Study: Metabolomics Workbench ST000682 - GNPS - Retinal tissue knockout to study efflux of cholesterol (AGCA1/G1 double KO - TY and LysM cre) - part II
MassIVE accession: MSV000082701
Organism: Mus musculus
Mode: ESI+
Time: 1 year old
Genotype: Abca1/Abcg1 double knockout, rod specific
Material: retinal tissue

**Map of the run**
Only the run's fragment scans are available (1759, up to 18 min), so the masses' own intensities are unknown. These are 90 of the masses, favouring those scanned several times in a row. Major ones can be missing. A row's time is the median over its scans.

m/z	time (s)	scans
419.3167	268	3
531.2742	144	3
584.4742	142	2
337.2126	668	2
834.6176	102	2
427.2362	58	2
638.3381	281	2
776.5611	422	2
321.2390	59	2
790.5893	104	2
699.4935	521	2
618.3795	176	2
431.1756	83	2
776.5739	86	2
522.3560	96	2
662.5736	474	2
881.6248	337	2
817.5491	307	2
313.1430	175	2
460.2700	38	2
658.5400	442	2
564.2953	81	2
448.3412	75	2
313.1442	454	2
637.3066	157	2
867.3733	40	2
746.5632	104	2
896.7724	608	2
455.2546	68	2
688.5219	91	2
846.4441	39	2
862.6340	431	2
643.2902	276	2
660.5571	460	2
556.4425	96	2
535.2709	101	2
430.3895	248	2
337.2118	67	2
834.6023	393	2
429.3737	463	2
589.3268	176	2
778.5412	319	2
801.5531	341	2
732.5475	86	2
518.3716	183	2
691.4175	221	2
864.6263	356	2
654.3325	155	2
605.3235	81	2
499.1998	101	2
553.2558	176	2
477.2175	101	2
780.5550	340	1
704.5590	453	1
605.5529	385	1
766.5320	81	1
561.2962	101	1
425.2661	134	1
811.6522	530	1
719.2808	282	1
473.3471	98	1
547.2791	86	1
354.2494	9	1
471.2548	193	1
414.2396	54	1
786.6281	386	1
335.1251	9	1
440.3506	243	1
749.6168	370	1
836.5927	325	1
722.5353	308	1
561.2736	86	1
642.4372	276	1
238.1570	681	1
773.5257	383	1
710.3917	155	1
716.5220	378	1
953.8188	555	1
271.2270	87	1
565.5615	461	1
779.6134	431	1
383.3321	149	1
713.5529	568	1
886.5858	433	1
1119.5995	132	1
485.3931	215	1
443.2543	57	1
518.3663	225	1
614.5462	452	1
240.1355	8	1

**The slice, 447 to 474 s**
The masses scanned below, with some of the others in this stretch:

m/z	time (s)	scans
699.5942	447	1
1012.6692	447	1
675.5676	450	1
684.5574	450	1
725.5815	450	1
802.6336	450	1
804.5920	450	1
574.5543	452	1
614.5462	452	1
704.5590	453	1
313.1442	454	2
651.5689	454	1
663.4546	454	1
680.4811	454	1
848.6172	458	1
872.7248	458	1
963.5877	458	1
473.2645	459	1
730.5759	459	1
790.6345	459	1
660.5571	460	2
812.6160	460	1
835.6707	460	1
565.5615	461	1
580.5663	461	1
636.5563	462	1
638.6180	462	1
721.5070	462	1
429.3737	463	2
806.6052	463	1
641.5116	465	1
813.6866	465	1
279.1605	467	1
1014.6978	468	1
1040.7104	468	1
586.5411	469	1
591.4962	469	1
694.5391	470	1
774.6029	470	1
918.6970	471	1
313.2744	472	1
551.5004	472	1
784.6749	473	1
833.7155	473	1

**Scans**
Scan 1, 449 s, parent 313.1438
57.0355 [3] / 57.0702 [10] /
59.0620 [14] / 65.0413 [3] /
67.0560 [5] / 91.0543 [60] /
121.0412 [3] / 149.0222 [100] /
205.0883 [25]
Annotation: By mass alone: 91.0543 C7H7+, 57.0702 C4H9+. Possible markers: 91.0543 (benzyl or tropylium).

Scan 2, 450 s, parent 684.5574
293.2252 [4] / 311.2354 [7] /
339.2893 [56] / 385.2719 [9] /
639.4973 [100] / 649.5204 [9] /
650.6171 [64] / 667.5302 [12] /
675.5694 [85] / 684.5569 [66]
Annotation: Lipid: DG 18:1_22:6 (C43H70O5, [M+NH4]+).
Peak assignments: 339.2893 C21H39O3+; 639.4973 C41H67O5+; 649.5204 C43H69O4+; 667.5302 C43H71O5+; 684.5569 C43H74NO5+ precursor

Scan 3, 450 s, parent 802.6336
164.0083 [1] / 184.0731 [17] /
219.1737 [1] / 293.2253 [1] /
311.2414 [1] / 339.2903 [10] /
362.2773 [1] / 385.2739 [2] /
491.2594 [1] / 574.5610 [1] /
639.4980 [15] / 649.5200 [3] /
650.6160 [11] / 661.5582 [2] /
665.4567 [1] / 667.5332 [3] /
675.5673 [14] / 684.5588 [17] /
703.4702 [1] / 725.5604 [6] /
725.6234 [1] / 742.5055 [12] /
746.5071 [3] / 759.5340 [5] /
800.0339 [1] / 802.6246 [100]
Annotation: Level 3: PC 37:1 | C45H88NO8P | [M+H]+.
Peak assignments: 184.0731 C5H15NO4P+; 293.2253 C15H34O3P+; 339.2903 C21H39O3+; 639.4980 C34H72O8P+; 649.5200 C36H74O7P+; 667.5332 C39H74NO5P+•; 725.6234 C44H86O5P+; 802.6246 C45H89NO8P+ precursor

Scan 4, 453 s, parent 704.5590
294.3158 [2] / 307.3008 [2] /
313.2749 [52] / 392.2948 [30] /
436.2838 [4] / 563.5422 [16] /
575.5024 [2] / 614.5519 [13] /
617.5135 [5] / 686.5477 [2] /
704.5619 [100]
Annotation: Ion C39H79NO7P+, likely [M+H]+ of C39H78NO7P; structure open.
Peak assignments: 307.3008 C21H39O+; 313.2749 C19H37O3+; 392.2948 C20H43NO4P+; 436.2838 C21H43NO6P+; 563.5422 C37H71O3+; 575.5024 C37H67O4+; 686.5477 C39H77NO6P+; 704.5619 C39H79NO7P+ precursor

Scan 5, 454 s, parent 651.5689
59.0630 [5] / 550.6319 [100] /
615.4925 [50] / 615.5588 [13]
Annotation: Tentative composition C39H75N2O5+. This ion alone may not settle the call. Some main peaks are unassigned, so the spectrum may be mixed.

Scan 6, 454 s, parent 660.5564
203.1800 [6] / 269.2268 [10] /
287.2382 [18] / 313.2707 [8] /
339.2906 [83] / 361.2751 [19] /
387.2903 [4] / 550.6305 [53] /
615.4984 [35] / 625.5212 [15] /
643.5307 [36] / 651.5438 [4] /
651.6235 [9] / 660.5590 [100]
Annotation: diacylglycerol; DG 18:1_20:4; C41H70O5; [M+NH4]+.
Peak assignments: 203.1800 C15H23+; 269.2268 C20H29+; 287.2382 C20H31O+; 339.2906 C21H39O3+; 361.2751 C23H37O3+; 387.2903 C25H39O3+; 615.4984 C39H67O5+; 625.5212 C41H69O4+; 643.5307 C41H71O5+; 660.5590 C41H74NO5+ precursor

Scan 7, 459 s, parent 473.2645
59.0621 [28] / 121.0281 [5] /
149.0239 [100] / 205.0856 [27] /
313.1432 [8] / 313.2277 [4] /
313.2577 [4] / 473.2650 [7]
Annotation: Candidate ion formulas, none certain: C26H37N2O6+ 0.28.

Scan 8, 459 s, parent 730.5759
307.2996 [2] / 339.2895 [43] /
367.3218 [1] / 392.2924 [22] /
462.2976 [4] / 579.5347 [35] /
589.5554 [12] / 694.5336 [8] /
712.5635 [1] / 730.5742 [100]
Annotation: The ion is C41H81NO7P+. Likely class: Glycerophospholipids.
Peak assignments: 307.2996 C21H39O+; 339.2895 C21H39O3+; 392.2924 C20H43NO4P+; 462.2976 C23H45NO6P+; 579.5347 C37H71O4+; 589.5554 C39H73O3+; 694.5336 C41H75O6P+•; 730.5742 C41H81NO7P+ precursor

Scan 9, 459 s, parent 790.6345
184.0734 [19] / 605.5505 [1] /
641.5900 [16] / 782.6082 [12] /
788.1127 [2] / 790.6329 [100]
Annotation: Lipid: PC 36:0 (C44H88NO8P, [M+H]+). Only the total of carbons and double bonds is known.
Peak assignments: 184.0734 C5H15NO4P+; 641.5900 C43H77O3+; 790.6329 C44H89NO8P+ precursor

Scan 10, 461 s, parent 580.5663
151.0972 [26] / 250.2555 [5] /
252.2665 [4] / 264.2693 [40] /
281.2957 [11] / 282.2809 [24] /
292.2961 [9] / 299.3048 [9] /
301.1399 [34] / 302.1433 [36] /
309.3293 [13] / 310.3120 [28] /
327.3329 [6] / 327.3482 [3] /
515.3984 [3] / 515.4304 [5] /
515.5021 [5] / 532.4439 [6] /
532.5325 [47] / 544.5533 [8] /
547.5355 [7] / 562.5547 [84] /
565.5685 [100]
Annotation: [M+H]+ of Cer 18:1;O2/19:0, C37H73NO3 (rule-based lipid annotation).
Peak assignments: 264.2693 C18H34N+; 282.2809 C18H36NO+; 310.3120 C20H40NO+; 562.5547 C37H72NO2+

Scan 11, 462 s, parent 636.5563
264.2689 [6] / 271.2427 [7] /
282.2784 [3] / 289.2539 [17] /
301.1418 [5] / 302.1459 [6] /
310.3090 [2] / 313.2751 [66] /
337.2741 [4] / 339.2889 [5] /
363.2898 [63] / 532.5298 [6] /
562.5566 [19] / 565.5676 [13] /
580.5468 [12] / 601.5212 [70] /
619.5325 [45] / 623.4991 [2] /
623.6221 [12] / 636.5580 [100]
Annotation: The ion is C39H74NO5+.
Peak assignments: 264.2689 C18H34N+; 271.2427 C20H31+; 282.2784 C18H36NO+; 289.2539 C20H33O+; 313.2751 C19H37O3+; 337.2741 C21H37O3+; 339.2889 C21H39O3+; 363.2898 C23H39O3+; 562.5566 C37H72NO2+; 601.5212 C39H69O4+; 619.5325 C39H71O5+; 636.5580 C39H74NO5+ precursor

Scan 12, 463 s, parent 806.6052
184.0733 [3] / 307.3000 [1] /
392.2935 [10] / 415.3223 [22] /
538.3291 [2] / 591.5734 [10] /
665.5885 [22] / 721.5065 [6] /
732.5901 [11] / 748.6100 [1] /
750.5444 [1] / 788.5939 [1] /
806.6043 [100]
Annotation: The ion is C47H85NO7P+. Likely class: Glycerophospholipids.
Peak assignments: 184.0733 C5H15NO4P+; 392.2935 C20H43NO4P+; 415.3223 C27H43O3+; 538.3291 C29H49NO6P+; 591.5734 C39H75O3+; 665.5885 C45H77O3+; 721.5065 C41H72NO7P+•; 788.5939 C47H83NO6P+; 806.6043 C47H85NO7P+ precursor

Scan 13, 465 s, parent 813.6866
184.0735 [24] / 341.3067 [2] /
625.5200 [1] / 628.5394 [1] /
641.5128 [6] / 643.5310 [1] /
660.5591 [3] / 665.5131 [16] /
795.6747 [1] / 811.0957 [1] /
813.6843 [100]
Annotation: [M+H]+ of SM 42:2;O2, C47H93N2O6P (rule-based lipid annotation).
Peak assignments: 184.0735 C5H15NO4P+; 341.3067 C21H41O3+; 813.6843 C47H94N2O6P+ precursor

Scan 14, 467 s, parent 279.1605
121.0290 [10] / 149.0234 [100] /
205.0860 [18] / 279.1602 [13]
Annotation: Ion C16H23O4+, likely [M+H]+ of C16H22O4; structure open. Likely class: Benzene and substituted derivatives.
Peak assignments: 121.0290 C7H5O2+; 149.0234 C8H5O3+; 205.0860 C12H13O3+; 279.1602 C16H23O4+ precursor

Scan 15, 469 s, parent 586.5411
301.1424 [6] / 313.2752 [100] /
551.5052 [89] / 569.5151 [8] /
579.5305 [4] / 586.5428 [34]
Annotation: Level 3: DG 16:0_16:0 | C35H68O5 | [M+NH4]+.
Peak assignments: 313.2752 C19H37O3+; 551.5052 C35H67O4+; 569.5151 C35H69O5+; 586.5428 C35H72NO5+ precursor

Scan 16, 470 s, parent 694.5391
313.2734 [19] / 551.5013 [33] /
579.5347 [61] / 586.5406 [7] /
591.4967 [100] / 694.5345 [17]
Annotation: Ion C37H77NO8P+, likely [M+NH4]+ of C37H73O8P; structure open. Likely class: Glycerophospholipids.
Peak assignments: 313.2734 C19H37O3+; 586.5406 C35H72NO5+; 591.4967 C37H67O5+; 694.5345 C37H77NO8P+ precursor

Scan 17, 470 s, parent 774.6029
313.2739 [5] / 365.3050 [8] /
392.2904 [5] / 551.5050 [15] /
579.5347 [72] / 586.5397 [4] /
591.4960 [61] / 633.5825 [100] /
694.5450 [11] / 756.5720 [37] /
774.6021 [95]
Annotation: [M+H]+ of PE 38:1, C43H84NO8P (rule-based lipid annotation). Only the total of carbons and double bonds is known.
Peak assignments: 313.2739 C19H37O3+; 365.3050 C23H41O3+; 551.5050 C35H67O4+; 579.5347 C37H71O4+; 586.5397 C35H72NO5+; 633.5825 C41H77O4+; 756.5720 C43H81O8P+•; 774.6021 C43H85NO8P+ precursor

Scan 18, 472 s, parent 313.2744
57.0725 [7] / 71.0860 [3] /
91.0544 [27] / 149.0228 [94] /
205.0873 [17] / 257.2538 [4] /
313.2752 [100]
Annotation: The ion is C19H37O3+. May be an in-source fragment.

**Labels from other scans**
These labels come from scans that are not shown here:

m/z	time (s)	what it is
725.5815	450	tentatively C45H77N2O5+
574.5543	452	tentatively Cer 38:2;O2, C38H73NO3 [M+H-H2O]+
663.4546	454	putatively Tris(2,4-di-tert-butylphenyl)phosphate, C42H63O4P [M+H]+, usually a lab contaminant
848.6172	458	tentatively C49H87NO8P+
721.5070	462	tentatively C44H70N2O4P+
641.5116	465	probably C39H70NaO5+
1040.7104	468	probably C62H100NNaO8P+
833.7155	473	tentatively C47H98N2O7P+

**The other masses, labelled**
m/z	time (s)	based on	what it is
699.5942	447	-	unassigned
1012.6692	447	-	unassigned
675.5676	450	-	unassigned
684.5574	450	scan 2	DG 18:1_22:6, C43H70O5 [M+NH4]+
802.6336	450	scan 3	PC 37:1, C45H88NO8P [M+H]+
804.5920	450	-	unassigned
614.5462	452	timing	probably [M+Na]+ of the molecule that gives 574.5543 (tentatively Cer 38:2;O2)
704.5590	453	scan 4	probably C39H78NO7P [M+H]+
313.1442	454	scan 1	unassigned
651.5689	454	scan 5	tentatively C39H75N2O5+ (the spectrum may be mixed)
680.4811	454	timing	probably [M+NH4]+ of the molecule that gives 663.4546 (putatively Tris(2,4-di-tert-butylphenyl)phosphate), usually a lab contaminant
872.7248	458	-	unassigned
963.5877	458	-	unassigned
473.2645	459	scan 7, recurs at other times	unassigned (perhaps background, or a peak's tail)
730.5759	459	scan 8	C41H81NO7P+
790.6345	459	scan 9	PC 36:0, C44H88NO8P [M+H]+
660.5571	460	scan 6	DG 18:1_20:4, C41H70O5 [M+NH4]+
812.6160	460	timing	probably [M+Na]+ of the molecule that gives 790.6345 (PC 36:0)
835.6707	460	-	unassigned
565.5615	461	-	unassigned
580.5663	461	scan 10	Cer 18:1;O2/19:0, C37H73NO3 [M+H]+
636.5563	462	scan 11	C39H74NO5+
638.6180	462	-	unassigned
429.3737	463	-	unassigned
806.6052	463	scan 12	C47H85NO7P+
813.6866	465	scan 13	SM 42:2;O2, C47H93N2O6P [M+H]+
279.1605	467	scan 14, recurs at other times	probably C16H22O4 [M+H]+ (perhaps background, or a peak's tail)
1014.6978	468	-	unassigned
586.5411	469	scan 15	DG 16:0_16:0, C35H68O5 [M+NH4]+
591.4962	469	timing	probably [M+Na]+ of the molecule that gives 586.5411 (DG 16:0_16:0)
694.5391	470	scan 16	probably C37H73O8P [M+NH4]+
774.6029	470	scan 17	PE 38:1, C43H84NO8P [M+H]+
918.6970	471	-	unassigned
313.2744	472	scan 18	probably C19H37O3+
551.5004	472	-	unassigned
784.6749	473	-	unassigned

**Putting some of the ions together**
- At 452 s, 2 masses probably come from one molecule, tentatively Cer 38:2;O2 (C38H73NO3): 574.5543 [M+H-H2O]+ and 614.5462 [M+Na]+.
- At 454 s, 2 masses probably come from one molecule, putatively Tris(2,4-di-tert-butylphenyl)phosphate (C42H63O4P), usually a lab contaminant: 663.4546 [M+H]+ and 680.4811 [M+NH4]+.
- At 459 s, 2 masses probably come from one molecule, PC 36:0 (C44H88NO8P): 790.6345 [M+H]+ and 812.6160 [M+Na]+.
- At 469 s, 2 masses probably come from one molecule, DG 16:0_16:0 (C35H68O5): 586.5411 [M+NH4]+ and 591.4962 [M+Na]+.